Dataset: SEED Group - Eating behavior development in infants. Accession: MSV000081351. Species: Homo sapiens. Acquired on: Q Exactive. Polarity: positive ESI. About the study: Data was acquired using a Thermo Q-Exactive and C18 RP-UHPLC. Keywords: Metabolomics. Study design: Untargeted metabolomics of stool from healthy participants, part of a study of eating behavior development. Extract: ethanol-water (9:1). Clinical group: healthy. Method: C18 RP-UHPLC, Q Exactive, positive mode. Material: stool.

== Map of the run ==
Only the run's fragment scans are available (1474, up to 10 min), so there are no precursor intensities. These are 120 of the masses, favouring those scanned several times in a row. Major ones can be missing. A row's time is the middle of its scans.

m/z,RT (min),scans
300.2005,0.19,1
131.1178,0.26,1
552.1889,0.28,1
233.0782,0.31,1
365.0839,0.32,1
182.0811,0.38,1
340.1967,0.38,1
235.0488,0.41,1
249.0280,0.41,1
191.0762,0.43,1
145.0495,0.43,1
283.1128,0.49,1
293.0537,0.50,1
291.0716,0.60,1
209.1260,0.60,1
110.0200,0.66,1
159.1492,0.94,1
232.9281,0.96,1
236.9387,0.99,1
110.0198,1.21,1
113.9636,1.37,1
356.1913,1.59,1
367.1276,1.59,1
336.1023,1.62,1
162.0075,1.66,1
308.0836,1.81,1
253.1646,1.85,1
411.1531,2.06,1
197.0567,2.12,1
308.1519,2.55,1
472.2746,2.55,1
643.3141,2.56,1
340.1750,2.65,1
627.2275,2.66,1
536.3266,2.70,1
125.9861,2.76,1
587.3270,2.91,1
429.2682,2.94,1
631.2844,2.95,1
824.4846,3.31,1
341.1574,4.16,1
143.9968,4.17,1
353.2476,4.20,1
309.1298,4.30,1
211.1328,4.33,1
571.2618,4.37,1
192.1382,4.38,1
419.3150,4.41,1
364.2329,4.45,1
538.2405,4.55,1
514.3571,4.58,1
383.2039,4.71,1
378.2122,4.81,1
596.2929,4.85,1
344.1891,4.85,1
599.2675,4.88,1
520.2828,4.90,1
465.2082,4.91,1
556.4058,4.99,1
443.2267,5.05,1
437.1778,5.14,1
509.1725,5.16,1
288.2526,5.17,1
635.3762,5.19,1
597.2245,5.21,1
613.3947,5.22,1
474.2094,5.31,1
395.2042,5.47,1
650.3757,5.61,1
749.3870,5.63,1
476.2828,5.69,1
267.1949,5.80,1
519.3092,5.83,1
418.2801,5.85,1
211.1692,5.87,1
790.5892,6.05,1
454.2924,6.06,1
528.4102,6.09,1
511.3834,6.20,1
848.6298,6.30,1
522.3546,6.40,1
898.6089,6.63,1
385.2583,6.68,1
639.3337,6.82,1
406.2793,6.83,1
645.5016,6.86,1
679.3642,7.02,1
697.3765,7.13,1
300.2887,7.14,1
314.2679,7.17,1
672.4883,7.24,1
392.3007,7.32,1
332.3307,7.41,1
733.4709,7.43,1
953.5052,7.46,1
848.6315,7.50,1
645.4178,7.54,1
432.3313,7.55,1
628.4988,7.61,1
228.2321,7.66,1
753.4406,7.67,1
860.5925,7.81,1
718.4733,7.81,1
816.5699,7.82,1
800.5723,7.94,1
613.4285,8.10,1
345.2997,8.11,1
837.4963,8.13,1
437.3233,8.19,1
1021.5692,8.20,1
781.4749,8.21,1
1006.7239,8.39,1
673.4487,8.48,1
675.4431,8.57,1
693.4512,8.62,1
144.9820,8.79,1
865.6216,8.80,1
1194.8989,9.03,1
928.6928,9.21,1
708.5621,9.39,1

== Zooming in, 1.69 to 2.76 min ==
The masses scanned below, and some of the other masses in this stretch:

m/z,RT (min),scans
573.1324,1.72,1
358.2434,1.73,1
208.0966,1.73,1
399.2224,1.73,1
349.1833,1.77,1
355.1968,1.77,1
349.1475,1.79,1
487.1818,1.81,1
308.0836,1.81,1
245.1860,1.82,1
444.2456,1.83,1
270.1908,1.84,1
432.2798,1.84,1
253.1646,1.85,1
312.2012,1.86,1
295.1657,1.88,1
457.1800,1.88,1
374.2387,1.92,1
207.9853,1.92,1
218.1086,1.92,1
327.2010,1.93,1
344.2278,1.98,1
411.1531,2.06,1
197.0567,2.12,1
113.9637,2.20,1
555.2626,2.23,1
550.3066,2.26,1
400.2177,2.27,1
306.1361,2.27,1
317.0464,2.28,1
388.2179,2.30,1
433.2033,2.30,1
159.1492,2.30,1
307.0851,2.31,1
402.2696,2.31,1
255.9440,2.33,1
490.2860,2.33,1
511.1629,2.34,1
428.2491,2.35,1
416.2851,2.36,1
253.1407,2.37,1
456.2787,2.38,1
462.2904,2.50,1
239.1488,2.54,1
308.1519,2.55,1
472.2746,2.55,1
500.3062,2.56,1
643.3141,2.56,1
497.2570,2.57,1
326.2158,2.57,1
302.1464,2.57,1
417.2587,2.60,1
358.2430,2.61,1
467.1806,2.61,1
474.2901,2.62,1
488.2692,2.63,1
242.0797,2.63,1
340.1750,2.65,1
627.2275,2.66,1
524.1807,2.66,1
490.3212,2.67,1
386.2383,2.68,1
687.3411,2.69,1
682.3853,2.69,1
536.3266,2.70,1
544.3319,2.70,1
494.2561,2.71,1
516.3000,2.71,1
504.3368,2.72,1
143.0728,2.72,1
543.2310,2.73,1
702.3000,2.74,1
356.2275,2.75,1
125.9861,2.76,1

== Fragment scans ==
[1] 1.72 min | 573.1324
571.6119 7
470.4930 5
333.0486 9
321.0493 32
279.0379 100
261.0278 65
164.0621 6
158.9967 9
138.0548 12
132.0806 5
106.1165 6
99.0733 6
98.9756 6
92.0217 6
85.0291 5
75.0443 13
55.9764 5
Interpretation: Low-mass fragments fit 138.0548 C7H8NO2+, 132.0806 C9H10N+, 75.0443 C3H7O2+. Tentative formulas, best first: C24H26N2NaO13+, score 0.39.

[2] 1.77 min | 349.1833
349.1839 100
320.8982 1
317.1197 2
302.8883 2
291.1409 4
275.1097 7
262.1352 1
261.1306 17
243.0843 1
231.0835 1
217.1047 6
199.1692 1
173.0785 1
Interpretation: Ion C14H30NaO8+, likely [M+Na]+ of C14H30O8; structure open.
Peaks: 349.1839 = precursor; 291.1409 = C11H24NaO7+ (loss of C3H6O); 275.1097 = C10H20NaO7+ (loss of C4H10O); 261.1306 = C10H22NaO6+ (loss of C4H8O2); 231.0835 = C8H16NaO6+; 217.1047 = C8H18NaO5+; 199.1692 = C12H23O2+; 173.0785 = C6H14NaO4+

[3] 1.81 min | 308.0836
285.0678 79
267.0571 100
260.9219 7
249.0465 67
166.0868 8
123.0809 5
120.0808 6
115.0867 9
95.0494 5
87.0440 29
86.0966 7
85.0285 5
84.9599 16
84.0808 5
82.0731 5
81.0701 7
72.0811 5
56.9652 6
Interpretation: Low-mass fragments fit 115.0867 C5H11N2O+, 95.0494 C6H7O+, 87.0440 C4H7O2+, 86.0966 C5H12N+, 85.0285 C4H5O2+, 81.0701 C6H9+.

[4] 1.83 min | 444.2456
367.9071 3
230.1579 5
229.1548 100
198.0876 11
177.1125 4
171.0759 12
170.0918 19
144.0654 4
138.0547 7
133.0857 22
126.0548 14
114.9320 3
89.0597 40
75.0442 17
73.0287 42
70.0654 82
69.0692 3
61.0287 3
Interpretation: Ion C19H34N5O7+, likely [M+H]+ of C19H33N5O7; structure open. Class: Polypeptides.
Peaks: 229.1548 = C11H21N2O3+; 198.0876 = C8H12N3O3+; 171.0759 = C7H11N2O3+; 170.0918 = C7H12N3O2+; 138.0547 = C7H8NO2+; 126.0548 = C6H8NO2+; 89.0597 = C4H9O2+; 75.0442 = C3H7O2+; 73.0287 = C3H5O2+; 70.0654 = C4H8N+

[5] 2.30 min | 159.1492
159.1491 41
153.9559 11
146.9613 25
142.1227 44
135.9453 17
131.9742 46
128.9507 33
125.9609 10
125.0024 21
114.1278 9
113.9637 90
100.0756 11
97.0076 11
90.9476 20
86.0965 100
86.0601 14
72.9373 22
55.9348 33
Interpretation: [M+H]+ of C8H18N2O; best candidate, uncertain: C3:0 Cadaverine, CCC(=O)NCCCCCN. Some main peaks are unassigned, so the spectrum may be mixed.

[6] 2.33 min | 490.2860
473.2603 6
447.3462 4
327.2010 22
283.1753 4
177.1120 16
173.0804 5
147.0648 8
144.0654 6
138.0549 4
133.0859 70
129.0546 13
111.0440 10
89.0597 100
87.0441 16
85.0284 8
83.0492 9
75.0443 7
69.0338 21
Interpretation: Ion C20H44NO12+, likely [M+NH4]+ of C20H40O12; structure open. Class: Organooxygen compounds.
Peaks: 473.2603 = C20H41O12+ (loss of NH3); 327.2010 = C14H31O8+; 283.1753 = C12H27O7+; 177.1120 = C8H17O4+; 173.0804 = C8H13O4+; 147.0648 = C6H11O4+; 129.0546 = C6H9O3+; 111.0440 = C6H7O2+; 89.0597 = C4H9O2+; 87.0441 = C4H7O2+; 85.0284 = C4H5O2+; 83.0492 = C5H7O+; 75.0443 = C3H7O2+; 69.0338 = C4H5O+

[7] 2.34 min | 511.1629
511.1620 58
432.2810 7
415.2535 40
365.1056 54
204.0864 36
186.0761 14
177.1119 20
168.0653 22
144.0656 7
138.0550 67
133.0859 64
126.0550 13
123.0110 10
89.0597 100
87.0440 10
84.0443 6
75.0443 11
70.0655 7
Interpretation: Precursor loses C6H10O4 to 365.1056. Low-mass fragments fit 168.0653 C8H10NO3+, 144.0656 C6H10NO3+, 138.0550 C7H8NO2+, 126.0550 C6H8NO2+, 89.0597 C4H9O2+, 87.0440 C4H7O2+, 84.0443 C4H6NO+, 75.0443 C3H7O2+, 70.0655 C4H8N+.

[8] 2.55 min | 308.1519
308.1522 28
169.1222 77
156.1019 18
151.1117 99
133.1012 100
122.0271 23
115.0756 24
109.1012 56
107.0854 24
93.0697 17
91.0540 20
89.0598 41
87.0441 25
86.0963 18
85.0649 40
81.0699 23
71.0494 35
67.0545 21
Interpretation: Ion C13H26NO5S+, likely [M+H]+ of C13H25NO5S; structure open. Class: Carboxylic acids and derivatives.
Peaks: 308.1522 = precursor; 169.1222 = C10H17O2+; 156.1019 = C8H14NO2+; 151.1117 = C10H15O+; 122.0271 = C3H8NO2S+; 115.0756 = C6H11O2+; 109.1012 = C8H13+; 107.0854 = C8H11+; 93.0697 = C7H9+; 91.0540 = C7H7+; 89.0598 = C4H9O2+; 87.0441 = C4H7O2+; 86.0963 = C5H12N+; 85.0649 = C5H9O+; 81.0699 = C6H9+; 71.0494 = C4H7O+; 67.0545 = C5H7+

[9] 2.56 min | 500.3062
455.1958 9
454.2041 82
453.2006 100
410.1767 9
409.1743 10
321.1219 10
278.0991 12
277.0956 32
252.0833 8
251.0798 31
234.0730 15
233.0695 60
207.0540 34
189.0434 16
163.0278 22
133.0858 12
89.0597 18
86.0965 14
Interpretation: Low-mass fragments fit 89.0597 C4H9O2+, 86.0965 C5H12N+.

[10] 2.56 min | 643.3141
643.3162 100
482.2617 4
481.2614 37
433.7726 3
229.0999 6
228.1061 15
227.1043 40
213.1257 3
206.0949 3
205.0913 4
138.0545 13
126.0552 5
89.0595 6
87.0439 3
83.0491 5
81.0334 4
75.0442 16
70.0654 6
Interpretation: Precursor loses C6H10O5 to 481.2614. Low-mass fragments fit 126.0552 C6H8NO2+, 89.0595 C4H9O2+, 87.0439 C4H7O2+, 83.0491 C5H7O+, 81.0334 C5H5O+, 75.0442 C3H7O2+, 70.0654 C4H8N+.

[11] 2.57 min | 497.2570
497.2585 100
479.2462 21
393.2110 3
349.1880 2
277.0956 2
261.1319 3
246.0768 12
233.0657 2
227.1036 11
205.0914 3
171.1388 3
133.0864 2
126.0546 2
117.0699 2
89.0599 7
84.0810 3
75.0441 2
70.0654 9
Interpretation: Precursor loses H2O to 479.2462. Low-mass fragments fit 126.0546 C6H8NO2+, 117.0699 C9H9+, 89.0599 C4H9O2+, 84.0810 C5H10N+, 75.0441 C3H7O2+, 70.0654 C4H8N+. Tentative formulas, best first: C21H38N4NaO8+, score 0.16.

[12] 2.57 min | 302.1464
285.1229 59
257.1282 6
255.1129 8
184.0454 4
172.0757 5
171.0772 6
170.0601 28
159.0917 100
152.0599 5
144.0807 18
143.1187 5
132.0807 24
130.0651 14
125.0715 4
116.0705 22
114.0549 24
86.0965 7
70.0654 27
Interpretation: Low-mass fragments fit 159.0917 C10H11N2+, 144.0807 C10H10N+, 132.0807 C9H10N+, 130.0651 C9H8N+, 116.0705 C5H10NO2+, 114.0549 C5H8NO2+, 86.0965 C5H12N+, 70.0654 C4H8N+.

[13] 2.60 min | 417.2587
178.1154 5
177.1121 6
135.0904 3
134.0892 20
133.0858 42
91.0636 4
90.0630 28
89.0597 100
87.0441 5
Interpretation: Low-mass fragments fit 89.0597 C4H9O2+, 87.0441 C4H7O2+. Tentative formulas, best first: C20H37N2O7+, score 0.24.

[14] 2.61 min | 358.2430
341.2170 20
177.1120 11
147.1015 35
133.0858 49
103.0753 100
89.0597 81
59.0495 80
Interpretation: Likely COCCOCCOCCOCCOCCOCCOCCO (C15H32O8, [M+NH4]+). Class: Organooxygen compounds.
Peaks: 341.2170 = C15H33O8+ (loss of NH3); 177.1120 = C8H17O4+; 147.1015 = C7H15O3+ from *CCOCCOCCOC; 103.0753 = C5H11O2+ from *CCOCCOC; 89.0597 = C4H9O2+; 59.0495 = C3H7O+
Possible structures for C15H32O8 [M+NH4]+ (probability): COCCOCCOCCOCCOCCOCCOCCO, p=0.75; other, p=0.25

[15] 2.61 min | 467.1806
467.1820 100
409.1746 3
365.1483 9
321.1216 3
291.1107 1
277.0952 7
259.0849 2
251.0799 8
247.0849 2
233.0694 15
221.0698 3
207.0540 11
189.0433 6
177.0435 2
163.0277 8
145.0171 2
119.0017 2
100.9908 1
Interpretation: Best ion formula, uncertain: C25H27N2O7+. This ion alone may not settle the call.

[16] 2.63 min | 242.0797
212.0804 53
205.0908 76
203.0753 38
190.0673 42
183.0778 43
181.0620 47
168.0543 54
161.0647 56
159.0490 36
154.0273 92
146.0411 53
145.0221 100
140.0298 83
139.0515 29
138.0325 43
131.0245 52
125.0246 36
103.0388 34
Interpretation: Low-mass fragments fit 103.0388 C4H7O3+.

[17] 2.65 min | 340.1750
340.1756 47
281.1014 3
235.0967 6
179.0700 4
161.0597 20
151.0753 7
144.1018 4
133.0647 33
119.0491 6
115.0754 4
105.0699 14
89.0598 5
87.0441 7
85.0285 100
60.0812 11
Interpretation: Composition C17H26NO6+; not identified further. Class: Fatty Acyls.
Peaks: 340.1756 = precursor; 235.0967 = C13H15O4+; 179.0700 = C10H11O3+; 161.0597 = C10H9O2+; 151.0753 = C9H11O2+; 144.1018 = C7H14NO2+; 133.0647 = C9H9O+; 119.0491 = C8H7O+; 105.0699 = C8H9+; 89.0598 = C4H9O2+; 87.0441 = C4H7O2+; 85.0285 = C4H5O2+; 60.0812 = C3H10N+

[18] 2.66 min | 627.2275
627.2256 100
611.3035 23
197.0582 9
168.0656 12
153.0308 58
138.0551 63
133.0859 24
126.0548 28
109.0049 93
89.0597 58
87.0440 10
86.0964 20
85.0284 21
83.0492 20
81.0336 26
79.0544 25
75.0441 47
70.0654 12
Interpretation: Low-mass fragments fit 168.0656 C8H10NO3+, 138.0551 C7H8NO2+, 126.0548 C6H8NO2+, 89.0597 C4H9O2+, 87.0440 C4H7O2+, 86.0964 C5H12N+, 85.0284 C4H5O2+, 83.0492 C5H7O+, 81.0336 C5H5O+, 79.0544 C6H7+, 75.0441 C3H7O2+, 70.0654 C4H8N+.

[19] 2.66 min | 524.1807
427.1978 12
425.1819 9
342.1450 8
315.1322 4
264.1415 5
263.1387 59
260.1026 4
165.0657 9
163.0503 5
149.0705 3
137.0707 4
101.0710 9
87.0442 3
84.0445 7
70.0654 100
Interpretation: Ion C22H30N5O8S+, likely [M+NH4]+ of C22H26N4O8S; structure open. Class: Carboxylic acids and derivatives.
Peaks: 427.1978 = C22H27N4O5+ (loss of H3NO3S); 425.1819 = C22H25N4O5+; 263.1387 = C14H19N2O3+; 165.0657 = C8H9N2O2+; 163.0503 = C8H7N2O2+; 137.0707 = C7H9N2O+; 101.0710 = C4H9N2O+; 84.0445 = C4H6NO+; 70.0654 = C4H8N+

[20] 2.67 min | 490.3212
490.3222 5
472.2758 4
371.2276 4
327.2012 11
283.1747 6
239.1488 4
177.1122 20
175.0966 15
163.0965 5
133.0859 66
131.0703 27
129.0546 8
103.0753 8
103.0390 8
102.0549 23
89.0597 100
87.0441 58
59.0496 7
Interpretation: Best ion formula, uncertain: C21H48NO11+.
Peaks: 490.3222 = precursor; 371.2276 = C16H35O9+; 327.2012 = C14H31O8+; 283.1747 = C12H27O7+; 239.1488 = C10H23O6+; 177.1122 = C8H17O4+; 175.0966 = C8H15O4+; 163.0965 = C7H15O4+; 131.0703 = C6H11O3+; 129.0546 = C6H9O3+; 103.0753 = C5H11O2+; 103.0390 = C4H7O3+; 89.0597 = C4H9O2+; 87.0441 = C4H7O2+; 59.0496 = C3H7O+

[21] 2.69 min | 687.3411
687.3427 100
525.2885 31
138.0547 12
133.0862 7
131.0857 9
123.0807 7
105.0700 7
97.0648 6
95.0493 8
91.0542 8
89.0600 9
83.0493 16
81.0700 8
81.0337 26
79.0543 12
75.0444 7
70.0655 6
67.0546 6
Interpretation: Precursor loses C6H10O5 to 525.2885. Low-mass fragments fit 138.0547 C7H8NO2+, 131.0857 C10H11+, 123.0807 C8H11O+, 105.0700 C8H9+, 97.0648 C6H9O+, 95.0493 C6H7O+, 91.0542 C7H7+, 89.0600 C4H9O2+, 83.0493 C5H7O+, 81.0700 C6H9+, 81.0337 C5H5O+, 79.0543 C6H7+, 75.0444 C3H7O2+, 70.0655 C4H8N+, 67.0546 C5H7+.

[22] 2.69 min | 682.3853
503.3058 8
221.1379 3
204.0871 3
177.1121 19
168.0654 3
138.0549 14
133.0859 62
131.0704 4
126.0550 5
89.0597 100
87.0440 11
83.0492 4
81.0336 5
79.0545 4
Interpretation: Ion C28H60NO17+, likely [M+NH4]+ of C28H56O17; structure open. Class: Organooxygen compounds. A better scan would help confirm this.
Peaks: 503.3058 = C22H47O12+; 177.1121 = C8H17O4+; 131.0704 = C6H11O3+; 89.0597 = C4H9O2+; 87.0440 = C4H7O2+; 83.0492 = C5H7O+; 81.0336 = C5H5O+; 79.0545 = C6H7+
Possible structures for C28H56O17 [M+NH4]+ (probability): OCCOCCOCCOCCOCCOCCOCCOCCOCCOCCOCCOC1OC(CO)C(O)C(O)C1O (in silico), p=0.13; other, p=0.87

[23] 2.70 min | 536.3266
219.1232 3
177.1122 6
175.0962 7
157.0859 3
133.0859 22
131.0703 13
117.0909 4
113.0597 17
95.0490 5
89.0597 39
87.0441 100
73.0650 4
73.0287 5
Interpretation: Ion C22H50NO13+, likely [M+NH4]+ of C22H46O13; structure open. Class: Organooxygen compounds.
Peaks: 177.1122 = C8H17O4+; 175.0962 = C8H15O4+; 131.0703 = C6H11O3+; 113.0597 = C6H9O2+; 95.0490 = C6H7O+; 89.0597 = C4H9O2+; 87.0441 = C4H7O2+; 73.0287 = C3H5O2+

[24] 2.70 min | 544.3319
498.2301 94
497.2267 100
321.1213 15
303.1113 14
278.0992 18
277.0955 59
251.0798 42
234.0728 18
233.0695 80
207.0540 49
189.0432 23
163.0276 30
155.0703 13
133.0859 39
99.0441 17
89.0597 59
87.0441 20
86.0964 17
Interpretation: Best ion formula, uncertain: C24H50NO12+. A better scan would help confirm this.

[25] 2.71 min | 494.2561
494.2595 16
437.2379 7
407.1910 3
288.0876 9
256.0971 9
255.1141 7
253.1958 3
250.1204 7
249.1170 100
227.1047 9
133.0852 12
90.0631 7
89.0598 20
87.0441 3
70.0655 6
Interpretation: Best ion formula, uncertain: C20H41NNaO11+. This ion alone may not settle the call.

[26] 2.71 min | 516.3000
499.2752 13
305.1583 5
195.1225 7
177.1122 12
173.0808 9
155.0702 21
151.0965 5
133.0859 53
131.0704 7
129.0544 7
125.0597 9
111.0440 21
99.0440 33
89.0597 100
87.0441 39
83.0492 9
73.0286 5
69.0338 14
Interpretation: Best ion formula, uncertain: C22H46NO12+.
Peaks: 499.2752 = C22H43O12+ (loss of NH3); 195.1225 = C8H19O5+; 177.1122 = C8H17O4+; 173.0808 = C8H13O4+; 155.0702 = C8H11O3+; 151.0965 = C6H15O4+; 131.0704 = C6H11O3+; 129.0544 = C6H9O3+; 125.0597 = C7H9O2+; 111.0440 = C6H7O2+; 99.0440 = C5H7O2+; 89.0597 = C4H9O2+; 87.0441 = C4H7O2+; 83.0492 = C5H7O+; 73.0286 = C3H5O2+; 69.0338 = C4H5O+
Possible structures for C22H42O12 [M+NH4]+ (probability): OCCOCCOCCOCCOC1COC2C(OCCOCCOCCOCCO)COC12, p=0.28; O=C(CCCCC(=O)OCCOCCOCCOCCO)OCCOCCOCCOCCO, p=0.06; OCCOCCOCCOCCOCCOC1COC2C(OCCOCCOCCO)COC12 (in silico), p=0.03; other, p=0.63

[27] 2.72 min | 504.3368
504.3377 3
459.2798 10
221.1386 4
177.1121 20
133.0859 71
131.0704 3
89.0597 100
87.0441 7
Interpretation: [M+NH4]+ of C22H46O11; best candidate, uncertain: CCOCCOCCOCCOCCOCCOCCOCCOCCOCCOCCO. Class: Organooxygen compounds.
Peaks: 504.3377 = precursor; 459.2798 = C20H43O11+ (loss of C2H7N); 177.1121 = C8H17O4+; 89.0597 = C4H9O2+; 87.0441 = C4H7O2+
Possible structures for C22H46O11 [M+NH4]+ (probability): CCOCCOCCOCCOCCOCCOCCOCCOCCOCCOCCO, p=0.64; OCCOCCOCCOCCOCCCCOCCOCCOCCOCCOCCO, p=0.03; other, p=0.33

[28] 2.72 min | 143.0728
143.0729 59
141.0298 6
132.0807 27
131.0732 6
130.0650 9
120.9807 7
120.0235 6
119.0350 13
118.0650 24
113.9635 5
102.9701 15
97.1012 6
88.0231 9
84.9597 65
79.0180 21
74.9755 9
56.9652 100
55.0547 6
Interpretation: Low-mass fragments fit 130.0650 C9H8N+.

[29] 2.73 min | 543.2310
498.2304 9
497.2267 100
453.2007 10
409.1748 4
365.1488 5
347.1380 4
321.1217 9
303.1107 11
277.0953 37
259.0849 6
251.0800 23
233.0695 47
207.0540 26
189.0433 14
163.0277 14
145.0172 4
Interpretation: Best ion formula, uncertain: C26H36N2NaO9+. This ion alone may not settle the call.
Peaks: 497.2267 = C25H34N2NaO7+ (loss of CH2O2); 321.1217 = C17H18N2NaO3+; 303.1107 = C17H16N2NaO2+; 277.0953 = C15H14N2NaO2+; 259.0849 = C15H12N2NaO+; 251.0800 = C13H12N2NaO2+; 189.0433 = C11H6N2Na+

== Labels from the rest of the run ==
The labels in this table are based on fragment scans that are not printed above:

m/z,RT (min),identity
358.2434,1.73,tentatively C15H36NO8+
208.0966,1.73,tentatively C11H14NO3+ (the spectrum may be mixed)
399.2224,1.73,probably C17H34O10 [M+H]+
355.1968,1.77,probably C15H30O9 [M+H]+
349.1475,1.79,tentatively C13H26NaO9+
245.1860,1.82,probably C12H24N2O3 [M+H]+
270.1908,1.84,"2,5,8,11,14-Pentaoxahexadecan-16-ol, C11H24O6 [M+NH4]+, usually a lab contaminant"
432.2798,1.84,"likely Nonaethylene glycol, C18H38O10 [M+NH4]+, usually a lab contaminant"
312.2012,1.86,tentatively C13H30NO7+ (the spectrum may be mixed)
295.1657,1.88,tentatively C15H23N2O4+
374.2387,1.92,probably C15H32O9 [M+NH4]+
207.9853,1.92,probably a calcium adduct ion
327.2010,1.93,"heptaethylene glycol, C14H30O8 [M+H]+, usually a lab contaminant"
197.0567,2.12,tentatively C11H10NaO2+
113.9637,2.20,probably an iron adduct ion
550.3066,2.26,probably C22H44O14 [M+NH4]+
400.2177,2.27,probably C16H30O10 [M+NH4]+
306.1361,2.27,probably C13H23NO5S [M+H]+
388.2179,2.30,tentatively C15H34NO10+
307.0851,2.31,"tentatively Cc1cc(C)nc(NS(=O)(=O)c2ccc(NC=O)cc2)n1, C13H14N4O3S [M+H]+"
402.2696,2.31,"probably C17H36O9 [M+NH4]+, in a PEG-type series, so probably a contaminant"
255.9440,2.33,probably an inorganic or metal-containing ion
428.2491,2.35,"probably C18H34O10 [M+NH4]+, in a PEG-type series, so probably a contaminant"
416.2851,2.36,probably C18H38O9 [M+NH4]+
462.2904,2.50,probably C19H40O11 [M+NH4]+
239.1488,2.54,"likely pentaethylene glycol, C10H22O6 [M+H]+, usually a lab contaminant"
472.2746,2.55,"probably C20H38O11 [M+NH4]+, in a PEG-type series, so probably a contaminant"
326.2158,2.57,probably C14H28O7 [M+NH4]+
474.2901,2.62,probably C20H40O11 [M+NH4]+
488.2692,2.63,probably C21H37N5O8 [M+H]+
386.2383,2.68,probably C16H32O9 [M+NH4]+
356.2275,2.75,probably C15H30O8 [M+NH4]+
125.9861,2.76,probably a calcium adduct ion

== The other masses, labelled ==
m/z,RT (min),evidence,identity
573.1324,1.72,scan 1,unassigned
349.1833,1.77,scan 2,probably C14H30O8 [M+Na]+
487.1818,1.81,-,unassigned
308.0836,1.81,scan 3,unassigned
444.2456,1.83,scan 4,probably C19H33N5O7 [M+H]+
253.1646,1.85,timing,"probably [M+H]+ of the molecule that gives 270.1908 (2,5,8,11,14-Pentaoxahexadecan-16-ol), usually a lab contaminant"
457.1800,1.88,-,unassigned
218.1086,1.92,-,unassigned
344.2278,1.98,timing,"probably [M+NH4]+ of the molecule that gives 327.2010 (heptaethylene glycol), usually a lab contaminant"
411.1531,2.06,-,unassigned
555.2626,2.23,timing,probably [M+Na]+ of the molecule that gives 550.3066 (C22H44O14)
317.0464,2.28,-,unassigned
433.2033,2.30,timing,"probably [M+Na]+ of the molecule that gives 428.2491 (C18H34O10), in a PEG-type series, so probably a contaminant"
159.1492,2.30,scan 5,"tentatively C3:0 Cadaverine, C8H18N2O [M+H]+ (the spectrum may be mixed)"
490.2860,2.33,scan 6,probably C20H40O12 [M+NH4]+
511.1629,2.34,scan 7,unassigned
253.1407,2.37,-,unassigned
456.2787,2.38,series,"likely an ethoxylated polymer, in a series 44.026 Da apart in neutral mass"
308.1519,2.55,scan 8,probably C13H25NO5S [M+H]+
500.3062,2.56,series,"likely an ethoxylated polymer, in a series 44.026 Da apart in neutral mass"
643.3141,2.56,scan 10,unassigned
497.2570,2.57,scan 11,unassigned
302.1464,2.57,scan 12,unassigned
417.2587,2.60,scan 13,unassigned
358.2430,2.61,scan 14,"likely COCCOCCOCCOCCOCCOCCOCCO, C15H32O8 [M+NH4]+, usually a lab contaminant"
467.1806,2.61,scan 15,tentatively C25H27N2O7+
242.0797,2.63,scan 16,unassigned
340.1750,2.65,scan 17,C17H26NO6+
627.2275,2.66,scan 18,unassigned
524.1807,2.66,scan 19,probably C22H26N4O8S [M+NH4]+
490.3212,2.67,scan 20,"tentatively C21H48NO11+, in a PEG-type series, so probably a contaminant"
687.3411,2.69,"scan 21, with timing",probably [M+Na]+ of the molecule that gives 682.3853 (C28H56O17)
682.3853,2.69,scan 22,probably C28H56O17 [M+NH4]+
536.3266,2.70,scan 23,probably C22H46O13 [M+NH4]+
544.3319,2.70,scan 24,"tentatively C24H50NO12+, in a PEG-type series, so probably a contaminant"
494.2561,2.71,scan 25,tentatively C20H41NNaO11+
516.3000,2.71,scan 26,"tentatively C22H46NO12+, in a PEG-type series, so probably a contaminant"
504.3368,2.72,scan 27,"tentatively CCOCCOCCOCCOCCOCCOCCOCCOCCOCCOCCO, C22H46O11 [M+NH4]+, usually a lab contaminant"
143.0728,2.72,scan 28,unassigned
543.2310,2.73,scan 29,tentatively C26H36N2NaO9+
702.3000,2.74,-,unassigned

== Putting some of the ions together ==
- At 1.84 min, 2 masses probably come from one molecule, 2,5,8,11,14-Pentaoxahexadecan-16-ol (C11H24O6), usually a lab contaminant: 270.1908 [M+NH4]+ and 253.1646 [M+H]+.
- At 1.93 min, 2 masses probably come from one molecule, heptaethylene glycol (C14H30O8), usually a lab contaminant: 327.2010 [M+H]+ and 344.2278 [M+NH4]+.
- At 2.26 min, 2 masses probably come from one molecule, C22H44O14: 550.3066 [M+NH4]+ and 555.2626 [M+Na]+.
- At 2.35 min, 2 masses probably come from one molecule, C18H34O10, in a PEG-type series, so probably a contaminant: 428.2491 [M+NH4]+ and 433.2033 [M+Na]+.
- At 2.69 min, 2 masses probably come from one molecule, C28H56O17: 682.3853 [M+NH4]+ and 687.3411 [M+Na]+.